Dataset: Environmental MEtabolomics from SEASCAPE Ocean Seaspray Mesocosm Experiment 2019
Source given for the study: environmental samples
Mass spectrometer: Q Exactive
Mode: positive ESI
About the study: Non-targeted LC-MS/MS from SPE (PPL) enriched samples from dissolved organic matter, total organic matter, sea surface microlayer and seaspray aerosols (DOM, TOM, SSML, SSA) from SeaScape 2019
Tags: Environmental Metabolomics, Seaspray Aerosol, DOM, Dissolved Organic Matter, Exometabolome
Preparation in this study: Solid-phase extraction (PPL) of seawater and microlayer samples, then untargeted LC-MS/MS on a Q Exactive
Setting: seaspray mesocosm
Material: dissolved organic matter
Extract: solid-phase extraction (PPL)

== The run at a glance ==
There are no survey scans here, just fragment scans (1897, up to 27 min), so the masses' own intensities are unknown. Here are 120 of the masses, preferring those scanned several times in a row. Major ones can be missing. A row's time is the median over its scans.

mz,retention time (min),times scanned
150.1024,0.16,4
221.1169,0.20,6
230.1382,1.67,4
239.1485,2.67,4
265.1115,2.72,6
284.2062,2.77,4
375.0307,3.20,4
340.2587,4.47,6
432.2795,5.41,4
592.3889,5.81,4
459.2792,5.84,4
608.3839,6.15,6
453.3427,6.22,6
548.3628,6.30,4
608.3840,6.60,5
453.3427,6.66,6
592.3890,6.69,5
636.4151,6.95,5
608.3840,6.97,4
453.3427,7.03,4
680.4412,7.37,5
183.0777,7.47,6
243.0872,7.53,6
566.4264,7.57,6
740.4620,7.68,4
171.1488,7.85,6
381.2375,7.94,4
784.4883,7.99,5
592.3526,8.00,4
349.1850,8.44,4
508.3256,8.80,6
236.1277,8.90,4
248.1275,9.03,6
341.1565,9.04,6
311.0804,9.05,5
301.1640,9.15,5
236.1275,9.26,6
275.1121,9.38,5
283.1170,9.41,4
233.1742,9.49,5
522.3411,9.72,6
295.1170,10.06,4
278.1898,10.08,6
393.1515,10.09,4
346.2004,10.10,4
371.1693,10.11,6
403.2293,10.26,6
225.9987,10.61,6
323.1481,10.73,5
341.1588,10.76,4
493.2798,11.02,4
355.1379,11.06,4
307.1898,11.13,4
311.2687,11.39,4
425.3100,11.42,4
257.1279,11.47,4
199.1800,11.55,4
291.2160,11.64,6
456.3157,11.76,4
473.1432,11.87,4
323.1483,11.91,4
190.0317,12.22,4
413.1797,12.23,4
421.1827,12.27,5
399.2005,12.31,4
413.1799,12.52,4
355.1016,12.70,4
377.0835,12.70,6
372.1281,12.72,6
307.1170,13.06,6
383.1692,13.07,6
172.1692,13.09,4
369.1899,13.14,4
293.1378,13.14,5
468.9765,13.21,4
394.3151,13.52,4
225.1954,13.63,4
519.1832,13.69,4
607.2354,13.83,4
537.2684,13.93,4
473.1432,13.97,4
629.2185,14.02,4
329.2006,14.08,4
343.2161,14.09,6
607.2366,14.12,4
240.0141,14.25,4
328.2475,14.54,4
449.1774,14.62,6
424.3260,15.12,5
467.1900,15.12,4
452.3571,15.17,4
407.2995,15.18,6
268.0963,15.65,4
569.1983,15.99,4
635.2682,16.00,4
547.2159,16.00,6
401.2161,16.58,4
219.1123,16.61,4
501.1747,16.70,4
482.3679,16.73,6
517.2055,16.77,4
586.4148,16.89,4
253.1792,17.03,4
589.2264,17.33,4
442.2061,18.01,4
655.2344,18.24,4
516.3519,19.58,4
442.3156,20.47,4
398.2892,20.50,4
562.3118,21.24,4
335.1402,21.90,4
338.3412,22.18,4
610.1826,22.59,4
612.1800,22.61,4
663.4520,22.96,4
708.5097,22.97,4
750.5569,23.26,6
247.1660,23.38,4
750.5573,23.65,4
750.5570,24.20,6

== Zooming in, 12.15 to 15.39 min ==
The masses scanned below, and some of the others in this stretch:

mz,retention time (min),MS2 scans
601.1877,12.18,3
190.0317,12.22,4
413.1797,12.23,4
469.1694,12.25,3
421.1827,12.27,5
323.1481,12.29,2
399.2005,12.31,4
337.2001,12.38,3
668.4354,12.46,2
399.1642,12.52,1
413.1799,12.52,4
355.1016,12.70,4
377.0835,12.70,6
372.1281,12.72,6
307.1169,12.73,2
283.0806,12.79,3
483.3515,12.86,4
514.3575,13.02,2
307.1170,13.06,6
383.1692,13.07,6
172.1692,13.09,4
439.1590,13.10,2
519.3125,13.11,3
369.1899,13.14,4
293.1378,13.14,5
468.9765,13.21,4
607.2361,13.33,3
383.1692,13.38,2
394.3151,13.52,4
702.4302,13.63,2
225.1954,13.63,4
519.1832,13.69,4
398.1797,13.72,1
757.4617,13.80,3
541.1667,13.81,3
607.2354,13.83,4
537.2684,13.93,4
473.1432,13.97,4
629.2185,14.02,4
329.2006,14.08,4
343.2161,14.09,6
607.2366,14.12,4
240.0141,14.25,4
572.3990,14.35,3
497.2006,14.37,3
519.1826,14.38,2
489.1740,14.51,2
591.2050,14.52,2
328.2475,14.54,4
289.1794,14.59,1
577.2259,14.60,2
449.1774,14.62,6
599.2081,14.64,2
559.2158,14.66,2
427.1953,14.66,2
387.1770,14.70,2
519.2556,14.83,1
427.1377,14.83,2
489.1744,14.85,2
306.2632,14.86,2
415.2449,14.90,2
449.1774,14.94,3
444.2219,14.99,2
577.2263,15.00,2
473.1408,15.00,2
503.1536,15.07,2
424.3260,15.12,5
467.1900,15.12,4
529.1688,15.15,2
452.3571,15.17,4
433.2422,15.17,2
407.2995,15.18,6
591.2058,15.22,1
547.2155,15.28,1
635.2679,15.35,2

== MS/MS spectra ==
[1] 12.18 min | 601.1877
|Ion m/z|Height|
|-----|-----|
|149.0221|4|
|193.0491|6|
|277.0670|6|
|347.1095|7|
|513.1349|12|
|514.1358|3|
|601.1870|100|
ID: Ion C28H34NaO13+, likely [M+Na]+ of C28H34O13; structure open.
Fragment ions:
  149.0221 C8H5O3+
  193.0491 C10H9O4+
  277.0670 C12H14NaO6+
  347.1095 C16H20NaO7+
  513.1349 C24H26NaO11+
  601.1870 C28H34NaO13+ precursor
Candidates for C28H34O13 [M+Na]+, with the chance of each:
  O=C(OCCOCCO)c1ccccc1C(=O)OCCOCCOC(=O)c1ccccc1C(=O)OCCOCCO 23%
  O=C(OCCOCCO)c1ccc(C(=O)OCCOCCOC(=O)c2ccc(C(=O)OCCOCCO)cc2)cc1 (in silico) 14%
  O=C(OCCOCCO)c1cccc(C(=O)OCCOCCOC(=O)c2cccc(C(=O)OCCOCCO)c2)c1 (in silico) 3%
  other 60%

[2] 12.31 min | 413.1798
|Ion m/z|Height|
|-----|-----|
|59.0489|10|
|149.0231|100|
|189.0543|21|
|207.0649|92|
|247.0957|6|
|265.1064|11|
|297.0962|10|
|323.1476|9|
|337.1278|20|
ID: Ion C20H29O9+, likely [M+H]+ of C20H28O9; structure open. Class: Benzene and substituted derivatives.
Fragment ions:
  59.0489 C3H7O+
  149.0231 C8H5O3+
  189.0543 C11H9O3+
  207.0649 C11H11O4+
  247.0957 C14H15O4+
  265.1064 C14H17O5+
  297.0962 C14H17O7+
  323.1476 C17H23O6+
  337.1278 C17H21O7+

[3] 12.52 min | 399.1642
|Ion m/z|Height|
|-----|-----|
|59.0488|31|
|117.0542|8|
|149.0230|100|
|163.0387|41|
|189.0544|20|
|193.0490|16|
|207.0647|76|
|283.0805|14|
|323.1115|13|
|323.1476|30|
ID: Tentative composition C19H27O9+.
Fragment ions:
  59.0488 C3H7O+
  117.0542 C5H9O3+
  149.0230 C8H5O3+
  163.0387 C9H7O3+
  189.0544 C11H9O3+
  193.0490 C10H9O4+
  207.0647 C11H11O4+
  283.0805 C13H15O7+
  323.1115 C16H19O7+
  323.1476 C17H23O6+

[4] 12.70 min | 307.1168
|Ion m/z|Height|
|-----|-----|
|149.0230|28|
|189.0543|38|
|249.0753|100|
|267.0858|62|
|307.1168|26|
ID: Tentative composition C16H19O6+.
Fragment ions:
  149.0230 C8H5O3+
  189.0543 C11H9O3+
  249.0753 C13H13O5+
  267.0858 C13H15O6+
  307.1168 C16H19O6+ precursor

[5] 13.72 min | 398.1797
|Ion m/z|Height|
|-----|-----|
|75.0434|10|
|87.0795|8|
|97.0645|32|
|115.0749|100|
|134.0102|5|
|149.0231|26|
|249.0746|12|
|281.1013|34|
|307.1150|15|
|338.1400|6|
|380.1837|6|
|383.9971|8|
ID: Ion C19H28NO8+, likely [M+NH4]+ of C19H24O8; structure open.
Fragment ions:
  75.0434 C3H7O2+
  87.0795 C5H11O+
  97.0645 C6H9O+
  115.0749 C6H11O2+
  149.0231 C8H5O3+
  249.0746 C13H13O5+
  281.1013 C14H17O6+

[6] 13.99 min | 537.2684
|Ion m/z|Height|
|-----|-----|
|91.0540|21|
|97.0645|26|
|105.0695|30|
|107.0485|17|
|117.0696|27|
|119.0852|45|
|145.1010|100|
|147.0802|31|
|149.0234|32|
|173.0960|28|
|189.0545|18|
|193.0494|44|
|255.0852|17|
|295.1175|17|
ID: The ion is C28H41O10+.
Fragment ions:
  91.0540 C7H7+
  97.0645 C6H9O+
  105.0695 C8H9+
  107.0485 C7H7O+
  117.0696 C9H9+
  119.0852 C9H11+
  145.1010 C11H13+
  147.0802 C10H11O+
  149.0234 C8H5O3+
  173.0960 C12H13O+
  189.0545 C11H9O3+
  193.0494 C10H9O4+
  255.0852 C12H15O6+
  295.1175 C15H19O6+

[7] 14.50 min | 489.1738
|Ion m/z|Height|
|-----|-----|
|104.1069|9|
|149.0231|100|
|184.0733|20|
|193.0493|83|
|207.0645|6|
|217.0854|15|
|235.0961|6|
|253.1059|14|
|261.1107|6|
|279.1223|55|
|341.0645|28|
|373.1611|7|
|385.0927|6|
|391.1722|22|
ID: Tentative composition C25H29O10+.
Fragment ions:
  149.0231 C8H5O3+
  193.0493 C10H9O4+
  207.0645 C11H11O4+
  217.0854 C13H13O3+
  235.0961 C13H15O4+
  253.1059 C13H17O5+
  261.1107 C15H17O4+
  279.1223 C15H19O5+
  341.0645 C18H13O7+

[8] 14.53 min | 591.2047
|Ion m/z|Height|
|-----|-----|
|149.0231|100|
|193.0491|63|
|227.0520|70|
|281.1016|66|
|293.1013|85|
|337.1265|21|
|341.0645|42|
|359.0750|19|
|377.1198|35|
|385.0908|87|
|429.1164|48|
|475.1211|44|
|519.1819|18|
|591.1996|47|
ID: Ion C27H36NaO13+, likely [M+Na]+ of C27H36O13; structure open. A better scan would help confirm this.
Fragment ions:
  149.0231 C8H5O3+
  193.0491 C10H9O4+
  227.0520 C8H12NaO6+
  281.1016 C14H17O6+
  293.1013 C15H17O6+
  337.1265 C17H21O7+
  359.0750 C18H15O8+
  377.1198 C17H22NaO8+
  475.1211 C21H24NaO11+
  519.1819 C24H32NaO11+
  591.1996 C27H36NaO13+ precursor

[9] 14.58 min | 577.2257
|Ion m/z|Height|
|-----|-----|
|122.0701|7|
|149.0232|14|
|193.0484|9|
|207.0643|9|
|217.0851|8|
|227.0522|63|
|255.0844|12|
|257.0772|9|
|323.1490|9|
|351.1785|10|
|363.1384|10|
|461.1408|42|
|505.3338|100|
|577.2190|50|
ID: Tentative composition C27H38NaO12+. A better scan would help confirm this.

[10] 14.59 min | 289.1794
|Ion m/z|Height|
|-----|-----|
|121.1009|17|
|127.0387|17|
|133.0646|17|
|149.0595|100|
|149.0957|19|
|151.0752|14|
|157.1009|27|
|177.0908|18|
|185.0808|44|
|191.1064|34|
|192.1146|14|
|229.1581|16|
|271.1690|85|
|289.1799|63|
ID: Ion C18H25O3+, likely [M+H]+ of C18H24O3; structure open.
Fragment ions:
  121.1009 C9H13+
  127.0387 C6H7O3+
  133.0646 C9H9O+
  149.0595 C9H9O2+
  149.0957 C10H13O+
  151.0752 C9H11O2+
  157.1009 C12H13+
  177.0908 C11H13O2+
  191.1064 C12H15O2+
  192.1146 C12H16O2+•
  229.1581 C16H21O+
  271.1690 C18H23O2+
  289.1799 C18H25O3+ precursor

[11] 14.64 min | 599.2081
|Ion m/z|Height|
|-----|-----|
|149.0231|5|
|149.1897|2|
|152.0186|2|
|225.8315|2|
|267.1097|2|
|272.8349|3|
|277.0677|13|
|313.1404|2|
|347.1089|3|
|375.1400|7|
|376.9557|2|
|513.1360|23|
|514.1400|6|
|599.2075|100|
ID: Tentative composition C29H36NaO12+. A better scan would help confirm this.
Fragment ions:
  149.0231 C8H5O3+
  277.0677 C12H14NaO6+
  313.1404 C17H22NaO4+
  347.1089 C16H20NaO7+
  375.1400 C18H24NaO7+
  599.2075 C29H36NaO12+ precursor

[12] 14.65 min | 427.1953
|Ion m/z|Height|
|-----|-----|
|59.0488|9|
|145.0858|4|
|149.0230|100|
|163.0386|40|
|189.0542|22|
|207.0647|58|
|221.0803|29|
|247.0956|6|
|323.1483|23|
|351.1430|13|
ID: Ion C21H31O9+, likely [M+H]+ of C21H30O9; structure open. Class: Benzene and substituted derivatives.
Fragment ions:
  59.0488 C3H7O+
  145.0858 C7H13O3+
  149.0230 C8H5O3+
  163.0386 C9H7O3+
  189.0542 C11H9O3+
  207.0647 C11H11O4+
  221.0803 C12H13O4+
  247.0956 C14H15O4+
  323.1483 C17H23O6+
  351.1430 C18H23O7+

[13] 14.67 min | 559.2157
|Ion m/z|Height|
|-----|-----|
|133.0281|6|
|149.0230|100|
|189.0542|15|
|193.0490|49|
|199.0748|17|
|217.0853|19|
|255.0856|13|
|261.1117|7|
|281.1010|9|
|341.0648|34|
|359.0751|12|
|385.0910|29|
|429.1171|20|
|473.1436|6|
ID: Ranked ion formulas (unconfirmed): C29H35O11+ 0.86. Assuming C29H35O11+: fragment formulas: 473.1436 C24H25O10+, 429.1171 C22H21O9+, 385.0910 C20H17O8+, 359.0751 C18H15O8+, 341.0648 C18H13O7+, 281.1010 C14H17O6+, 261.1117 C15H17O4+, 255.0856 C12H15O6+, 217.0853 C13H13O3+, 199.0748 C13H11O2+, 193.0490 C10H9O4+, 189.0542 C11H9O3+, 149.0230 C8H5O3+, 133.0281 C8H5O2+. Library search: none.

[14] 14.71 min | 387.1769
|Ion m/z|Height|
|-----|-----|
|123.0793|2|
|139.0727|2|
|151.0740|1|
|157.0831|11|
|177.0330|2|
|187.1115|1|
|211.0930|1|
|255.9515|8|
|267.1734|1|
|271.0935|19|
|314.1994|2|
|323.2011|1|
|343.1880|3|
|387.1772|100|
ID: Tentative composition C20H28NaO6+.
Fragment ions:
  123.0793 C8H11O+
  139.0727 C6H12NaO2+
  151.0740 C9H11O2+
  157.0831 C6H14NaO3+
  187.1115 C13H15O+
  211.0930 C9H16NaO4+
  267.1734 C19H23O+
  271.0935 C14H16NaO4+
  343.1880 C19H28NaO4+
  387.1772 C20H28NaO6+ precursor

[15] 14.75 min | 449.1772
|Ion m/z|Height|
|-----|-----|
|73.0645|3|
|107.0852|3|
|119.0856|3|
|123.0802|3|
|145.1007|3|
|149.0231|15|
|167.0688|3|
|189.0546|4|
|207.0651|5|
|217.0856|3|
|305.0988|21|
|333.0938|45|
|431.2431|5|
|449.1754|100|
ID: Appears at about the same time as scan 12, and together they fit one molecule, C21H30O9, as [M+H]+ there and [M+Na]+ here. That would make the ion C21H30NaO9+.
Fragment ions:
  73.0645 C4H9O+
  107.0852 C8H11+
  119.0856 C9H11+
  123.0802 C8H11O+
  145.1007 C11H13+
  149.0231 C8H5O3+
  189.0546 C11H9O3+
  207.0651 C11H11O4+
  217.0856 C13H13O3+
  305.0988 C14H18NaO6+
  333.0938 C15H18NaO7+
  449.1754 C21H30NaO9+ precursor

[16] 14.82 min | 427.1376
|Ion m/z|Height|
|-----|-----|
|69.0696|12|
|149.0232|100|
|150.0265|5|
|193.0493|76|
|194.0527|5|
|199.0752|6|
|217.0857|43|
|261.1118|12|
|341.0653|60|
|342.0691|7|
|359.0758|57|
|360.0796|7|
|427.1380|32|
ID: Ion C23H23O8+, likely [M+H]+ of C23H22O8; structure open.
Fragment ions:
  69.0696 C5H9+
  149.0232 C8H5O3+
  193.0493 C10H9O4+
  199.0752 C13H11O2+
  217.0857 C13H13O3+
  261.1118 C15H17O4+
  341.0653 C18H13O7+
  359.0758 C18H15O8+
  427.1380 C23H23O8+ precursor

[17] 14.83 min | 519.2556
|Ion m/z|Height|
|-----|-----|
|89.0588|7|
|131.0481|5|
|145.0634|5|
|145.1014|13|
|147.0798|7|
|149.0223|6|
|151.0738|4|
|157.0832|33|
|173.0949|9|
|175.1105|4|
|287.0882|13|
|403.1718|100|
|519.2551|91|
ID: Tentative composition C26H40NaO9+.
Fragment ions:
  89.0588 C4H9O2+
  131.0481 C9H7O+
  145.1014 C11H13+
  147.0798 C10H11O+
  149.0223 C8H5O3+
  157.0832 C6H14NaO3+
  173.0949 C12H13O+
  175.1105 C12H15O+
  287.0882 C14H16NaO5+
  403.1718 C20H28NaO7+
  519.2551 C26H40NaO9+ precursor

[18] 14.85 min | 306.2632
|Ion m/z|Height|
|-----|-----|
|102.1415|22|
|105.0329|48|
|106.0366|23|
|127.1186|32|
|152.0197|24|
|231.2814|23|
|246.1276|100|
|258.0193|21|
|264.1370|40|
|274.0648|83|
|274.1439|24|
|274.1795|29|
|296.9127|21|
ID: Tentative composition C16H36NO4+. A better scan would help confirm this.

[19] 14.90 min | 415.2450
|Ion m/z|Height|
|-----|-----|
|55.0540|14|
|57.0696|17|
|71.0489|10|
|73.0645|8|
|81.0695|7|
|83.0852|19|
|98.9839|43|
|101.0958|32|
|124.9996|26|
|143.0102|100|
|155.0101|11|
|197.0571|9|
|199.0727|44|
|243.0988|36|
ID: Ion C18H40O8P+, likely [M+H]+ of C18H39O8P; structure open. Class: Organic phosphoric acids and derivatives.
Fragment ions:
  55.0540 C4H7+
  57.0696 C4H9+
  71.0489 C4H7O+
  73.0645 C4H9O+
  81.0695 C6H9+
  83.0852 C6H11+
  98.9839 H4O4P+
  101.0958 C6H13O+
  124.9996 C2H6O4P+
  143.0102 C2H8O5P+
  155.0101 C3H8O5P+
  197.0571 C6H14O5P+
  199.0727 C6H16O5P+
  243.0988 C8H20O6P+

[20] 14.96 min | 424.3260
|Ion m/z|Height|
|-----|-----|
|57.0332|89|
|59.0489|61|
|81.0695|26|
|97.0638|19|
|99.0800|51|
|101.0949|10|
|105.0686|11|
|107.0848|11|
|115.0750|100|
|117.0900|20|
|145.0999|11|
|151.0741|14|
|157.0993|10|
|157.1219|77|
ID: Tentatively C=CCOCC(C)OCC(C)OCC(C)OCC(C)OCC(C)OCC(C)O (C21H42O7, [M+NH4]+). Class: Organooxygen compounds.
Fragment ions:
  57.0332 C3H5O+
  59.0489 C3H7O+
  81.0695 C6H9+
  97.0638 C6H9O+
  99.0800 C6H11O+
  101.0949 C6H13O+
  105.0686 C8H9+
  107.0848 C8H11+
  115.0750 C6H11O2+
  117.0900 C6H13O2+
  145.0999 C11H13+
  151.0741 C9H11O2+
  157.1219 C9H17O2+
Candidates for C21H42O7 [M+NH4]+, with the chance of each:
  C=CCOCC(C)OCC(C)OCC(C)OCC(C)OCC(C)OCC(C)O 60%
  C=CCOC(C)COC(C)COC(C)COC(C)COC(C)COC(C)CO (in silico) 3%
  other 37%

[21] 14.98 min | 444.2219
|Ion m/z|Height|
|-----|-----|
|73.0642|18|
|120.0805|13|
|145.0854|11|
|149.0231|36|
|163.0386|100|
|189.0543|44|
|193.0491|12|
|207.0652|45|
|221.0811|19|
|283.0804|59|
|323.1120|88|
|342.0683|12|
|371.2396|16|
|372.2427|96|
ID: Tentative composition C21H34NO9+. Another ion of the same compound would help confirm this.
Fragment ions:
  73.0642 C4H9O+
  145.0854 C7H13O3+
  149.0231 C8H5O3+
  163.0386 C9H7O3+
  189.0543 C11H9O3+
  193.0491 C10H9O4+
  207.0652 C11H11O4+
  221.0811 C12H13O4+
  283.0804 C13H15O7+

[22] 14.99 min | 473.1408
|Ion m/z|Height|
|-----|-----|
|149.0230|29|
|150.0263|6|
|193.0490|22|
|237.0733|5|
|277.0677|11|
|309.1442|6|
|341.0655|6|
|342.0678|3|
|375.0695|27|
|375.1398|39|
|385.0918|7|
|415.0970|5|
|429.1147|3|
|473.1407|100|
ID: Tentative composition C22H26NaO10+.
Fragment ions:
  149.0230 C8H5O3+
  193.0490 C10H9O4+
  237.0733 C10H14NaO5+
  277.0677 C12H14NaO6+
  375.0695 C18H15O9+
  375.1398 C18H24NaO7+
  385.0918 C20H17O8+
  429.1147 C20H22NaO9+
  473.1407 C22H26NaO10+ precursor

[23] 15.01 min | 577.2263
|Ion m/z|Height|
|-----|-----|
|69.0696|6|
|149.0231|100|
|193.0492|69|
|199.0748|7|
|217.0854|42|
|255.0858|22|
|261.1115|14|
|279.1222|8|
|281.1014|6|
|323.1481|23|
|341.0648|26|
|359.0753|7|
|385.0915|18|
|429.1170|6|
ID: Ion C29H37O12+, likely [M+H]+ of C29H36O12; structure open.
Fragment ions:
  69.0696 C5H9+
  149.0231 C8H5O3+
  193.0492 C10H9O4+
  199.0748 C13H11O2+
  217.0854 C13H13O3+
  255.0858 C12H15O6+
  261.1115 C15H17O4+
  279.1222 C15H19O5+
  281.1014 C14H17O6+
  323.1481 C17H23O6+
  341.0648 C18H13O7+
  359.0753 C18H15O8+
  385.0915 C20H17O8+
  429.1170 C22H21O9+

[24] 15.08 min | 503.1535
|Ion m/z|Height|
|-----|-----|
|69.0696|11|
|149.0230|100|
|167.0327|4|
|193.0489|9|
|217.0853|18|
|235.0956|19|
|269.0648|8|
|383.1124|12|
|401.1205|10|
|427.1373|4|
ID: Ion C25H27O11+, likely [M+H]+ of C25H26O11; structure open.
Fragment ions:
  69.0696 C5H9+
  149.0230 C8H5O3+
  167.0327 C8H7O4+
  193.0489 C10H9O4+
  217.0853 C13H13O3+
  235.0956 C13H15O4+
  269.0648 C12H13O7+
  383.1124 C21H19O7+
  427.1373 C23H23O8+

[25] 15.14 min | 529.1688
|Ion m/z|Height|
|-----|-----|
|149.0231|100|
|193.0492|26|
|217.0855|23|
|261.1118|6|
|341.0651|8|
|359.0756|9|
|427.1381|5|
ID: Tentative composition C27H29O11+.
Fragment ions:
  149.0231 C8H5O3+
  193.0492 C10H9O4+
  217.0855 C13H13O3+
  261.1118 C15H17O4+
  341.0651 C18H13O7+
  359.0756 C18H15O8+
  427.1381 C23H23O8+

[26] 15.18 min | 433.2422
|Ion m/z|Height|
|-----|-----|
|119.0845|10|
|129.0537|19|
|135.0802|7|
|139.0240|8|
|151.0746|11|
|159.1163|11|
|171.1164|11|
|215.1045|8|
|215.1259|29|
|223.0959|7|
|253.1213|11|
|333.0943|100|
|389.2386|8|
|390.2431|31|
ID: The ion is C21H37O9+. A better scan would help confirm this.

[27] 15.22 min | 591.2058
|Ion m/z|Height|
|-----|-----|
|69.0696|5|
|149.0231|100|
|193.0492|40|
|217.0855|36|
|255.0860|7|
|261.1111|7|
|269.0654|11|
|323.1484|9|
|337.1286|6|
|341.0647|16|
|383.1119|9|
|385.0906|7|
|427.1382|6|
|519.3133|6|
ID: Ion C29H35O13+, likely [M+H]+ of C29H34O13; structure open.
Fragment ions:
  69.0696 C5H9+
  149.0231 C8H5O3+
  193.0492 C10H9O4+
  217.0855 C13H13O3+
  255.0860 C12H15O6+
  261.1111 C15H17O4+
  269.0654 C12H13O7+
  323.1484 C17H23O6+
  341.0647 C18H13O7+
  383.1119 C21H19O7+
  385.0906 C20H17O8+
  427.1382 C23H23O8+

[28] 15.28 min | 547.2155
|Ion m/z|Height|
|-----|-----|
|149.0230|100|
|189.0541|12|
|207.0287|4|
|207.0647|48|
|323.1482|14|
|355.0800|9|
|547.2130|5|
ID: Tentative composition C28H35O11+.
Fragment ions:
  149.0230 C8H5O3+
  189.0541 C11H9O3+
  207.0287 C10H7O5+
  207.0647 C11H11O4+
  323.1482 C17H23O6+
  355.0800 C19H15O7+
  547.2130 C28H35O11+ precursor

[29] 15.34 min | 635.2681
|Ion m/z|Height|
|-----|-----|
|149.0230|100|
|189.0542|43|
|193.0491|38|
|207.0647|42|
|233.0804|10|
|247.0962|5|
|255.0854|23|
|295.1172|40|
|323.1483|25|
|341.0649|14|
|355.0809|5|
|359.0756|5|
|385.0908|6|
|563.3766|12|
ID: Ion C32H43O13+, likely [M+H]+ of C32H42O13; structure open. Another ion of the same compound would help confirm this.
Fragment ions:
  149.0230 C8H5O3+
  189.0542 C11H9O3+
  193.0491 C10H9O4+
  207.0647 C11H11O4+
  233.0804 C13H13O4+
  247.0962 C14H15O4+
  255.0854 C12H15O6+
  295.1172 C15H19O6+
  323.1483 C17H23O6+
  341.0649 C18H13O7+
  355.0809 C19H15O7+
  359.0756 C18H15O8+
  385.0908 C20H17O8+

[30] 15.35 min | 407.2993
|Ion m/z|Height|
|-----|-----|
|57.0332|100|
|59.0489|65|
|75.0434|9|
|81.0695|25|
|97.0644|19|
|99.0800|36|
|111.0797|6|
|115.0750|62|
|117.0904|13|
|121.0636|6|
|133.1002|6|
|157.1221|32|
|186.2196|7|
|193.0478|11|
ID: This mass peaks at the same time as that of scan 20, and together they fit one molecule, C21H42O7, as [M+NH4]+ there and [M+H]+ here. Tentatively C=CCOCC(C)OCC(C)OCC(C)OCC(C)OCC(C)OCC(C)O (C21H42O7, [M+H]+).
Fragment ions:
  57.0332 C3H5O+
  59.0489 C3H7O+
  75.0434 C3H7O2+
  81.0695 C6H9+
  97.0644 C6H9O+
  99.0800 C6H11O+
  111.0797 C7H11O+
  115.0750 C6H11O2+
  117.0904 C6H13O2+
  121.0636 C8H9O+
  133.1002 C10H13+
  157.1221 C9H17O2+
Candidates for C21H42O7 [M+H]+, with the chance of each:
  C=CCOCC(C)OCC(C)OCC(C)OCC(C)OCC(C)OCC(C)O 53%
  other 47%

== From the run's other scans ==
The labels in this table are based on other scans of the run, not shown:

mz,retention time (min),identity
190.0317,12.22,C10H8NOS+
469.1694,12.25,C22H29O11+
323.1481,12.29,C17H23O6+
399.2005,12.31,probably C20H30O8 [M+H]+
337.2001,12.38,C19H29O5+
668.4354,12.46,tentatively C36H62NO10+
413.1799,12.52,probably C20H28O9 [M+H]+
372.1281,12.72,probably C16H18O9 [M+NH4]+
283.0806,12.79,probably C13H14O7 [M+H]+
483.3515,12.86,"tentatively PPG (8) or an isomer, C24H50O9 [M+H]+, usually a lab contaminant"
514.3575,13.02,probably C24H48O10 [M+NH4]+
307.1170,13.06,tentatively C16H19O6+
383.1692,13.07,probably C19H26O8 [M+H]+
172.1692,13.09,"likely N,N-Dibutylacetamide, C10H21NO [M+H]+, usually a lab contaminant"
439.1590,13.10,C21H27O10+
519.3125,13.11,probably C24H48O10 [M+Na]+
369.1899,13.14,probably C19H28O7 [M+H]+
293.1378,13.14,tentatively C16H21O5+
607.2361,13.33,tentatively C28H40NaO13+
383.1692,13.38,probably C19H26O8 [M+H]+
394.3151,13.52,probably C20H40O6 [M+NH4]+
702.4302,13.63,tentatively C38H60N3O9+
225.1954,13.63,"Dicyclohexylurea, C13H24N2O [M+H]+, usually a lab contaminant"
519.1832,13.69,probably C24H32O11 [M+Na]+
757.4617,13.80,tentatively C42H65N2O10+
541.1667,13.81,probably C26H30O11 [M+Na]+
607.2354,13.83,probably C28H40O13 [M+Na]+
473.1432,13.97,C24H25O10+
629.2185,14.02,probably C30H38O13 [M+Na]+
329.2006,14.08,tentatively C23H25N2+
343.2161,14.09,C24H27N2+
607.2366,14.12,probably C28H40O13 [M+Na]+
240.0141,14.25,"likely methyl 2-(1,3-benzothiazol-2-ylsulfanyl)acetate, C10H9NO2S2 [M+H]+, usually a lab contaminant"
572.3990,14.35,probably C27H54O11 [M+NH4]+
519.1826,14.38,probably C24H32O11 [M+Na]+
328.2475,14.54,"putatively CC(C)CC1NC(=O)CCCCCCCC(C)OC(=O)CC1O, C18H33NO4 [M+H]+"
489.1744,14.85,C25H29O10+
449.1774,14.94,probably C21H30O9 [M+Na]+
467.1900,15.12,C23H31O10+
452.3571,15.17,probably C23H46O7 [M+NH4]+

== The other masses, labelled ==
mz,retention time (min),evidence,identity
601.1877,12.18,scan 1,probably C28H34O13 [M+Na]+
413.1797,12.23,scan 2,probably C20H28O9 [M+H]+
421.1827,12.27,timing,probably [M+Na]+ of the molecule that gives 399.2005 (C20H30O8)
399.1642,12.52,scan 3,tentatively C19H27O9+
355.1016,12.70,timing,probably [M+H]+ of the molecule that gives 372.1281 (C16H18O9)
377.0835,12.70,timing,probably [M+Na]+ of the molecule that gives 372.1281 (C16H18O9)
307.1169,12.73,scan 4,tentatively C16H19O6+
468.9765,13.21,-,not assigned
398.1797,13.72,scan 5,probably C19H24O8 [M+NH4]+
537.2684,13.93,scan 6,C28H41O10+
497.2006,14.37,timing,probably [M+H]+ of the molecule that gives 519.1826 (C24H32O11)
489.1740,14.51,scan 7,tentatively C25H29O10+
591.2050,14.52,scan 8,probably C27H36O13 [M+Na]+
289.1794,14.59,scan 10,probably C18H24O3 [M+H]+
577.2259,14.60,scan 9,tentatively C27H38NaO12+
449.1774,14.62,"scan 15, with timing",probably [M+Na]+ of the molecule that gives 427.1953 (C21H30O9)
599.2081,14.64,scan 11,tentatively C29H36NaO12+
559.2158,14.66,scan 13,not assigned
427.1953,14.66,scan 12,probably C21H30O9 [M+H]+
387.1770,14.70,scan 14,tentatively C20H28NaO6+
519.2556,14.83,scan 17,tentatively C26H40NaO9+
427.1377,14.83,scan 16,probably C23H22O8 [M+H]+
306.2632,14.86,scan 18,tentatively C16H36NO4+
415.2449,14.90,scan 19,probably C18H39O8P [M+H]+
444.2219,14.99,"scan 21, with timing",probably [M+NH4]+ of the molecule that gives 449.1774 (C21H30O9)
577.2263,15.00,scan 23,probably C29H36O12 [M+H]+
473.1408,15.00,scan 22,tentatively C22H26NaO10+
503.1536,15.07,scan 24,probably C25H26O11 [M+H]+
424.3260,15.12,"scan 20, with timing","probably [M+NH4]+ of the molecule that gives 407.2995 (tentatively C=CCOCC(C)OCC(C)OCC(C)OCC(C)OCC(C)OCC(C)O), usually a lab contaminant"
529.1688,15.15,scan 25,tentatively C27H29O11+
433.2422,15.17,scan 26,probably C21H37O9+
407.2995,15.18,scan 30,"tentatively C=CCOCC(C)OCC(C)OCC(C)OCC(C)OCC(C)OCC(C)O, C21H42O7 [M+H]+, usually a lab contaminant"
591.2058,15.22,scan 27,probably C29H34O13 [M+H]+
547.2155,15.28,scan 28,tentatively C28H35O11+
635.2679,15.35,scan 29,probably C32H42O13 [M+H]+

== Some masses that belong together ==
- At 12.31 min, 2 masses probably come from one molecule, C20H30O8: 399.2005 [M+H]+ and 421.1827 [M+Na]+.
- At 12.72 min, 3 masses probably come from one molecule, C16H18O9: 372.1281 [M+NH4]+, 355.1016 [M+H]+ and 377.0835 [M+Na]+.
- At 14.38 min, 2 masses probably come from one molecule, C24H32O11: 519.1826 [M+Na]+ and 497.2006 [M+H]+.
- At 14.66 min, 2 masses probably come from one molecule, C21H30O9: 427.1953 [M+H]+ and 449.1774 [M+Na]+.
- At 14.94 min, 2 masses probably come from one molecule, C21H30O9: 449.1774 [M+Na]+ and 444.2219 [M+NH4]+.
- At 15.18 min, 2 masses probably come from one molecule, tentatively C=CCOCC(C)OCC(C)OCC(C)OCC(C)OCC(C)OCC(C)O (C21H42O7), usually a lab contaminant: 407.2995 [M+H]+ and 424.3260 [M+NH4]+.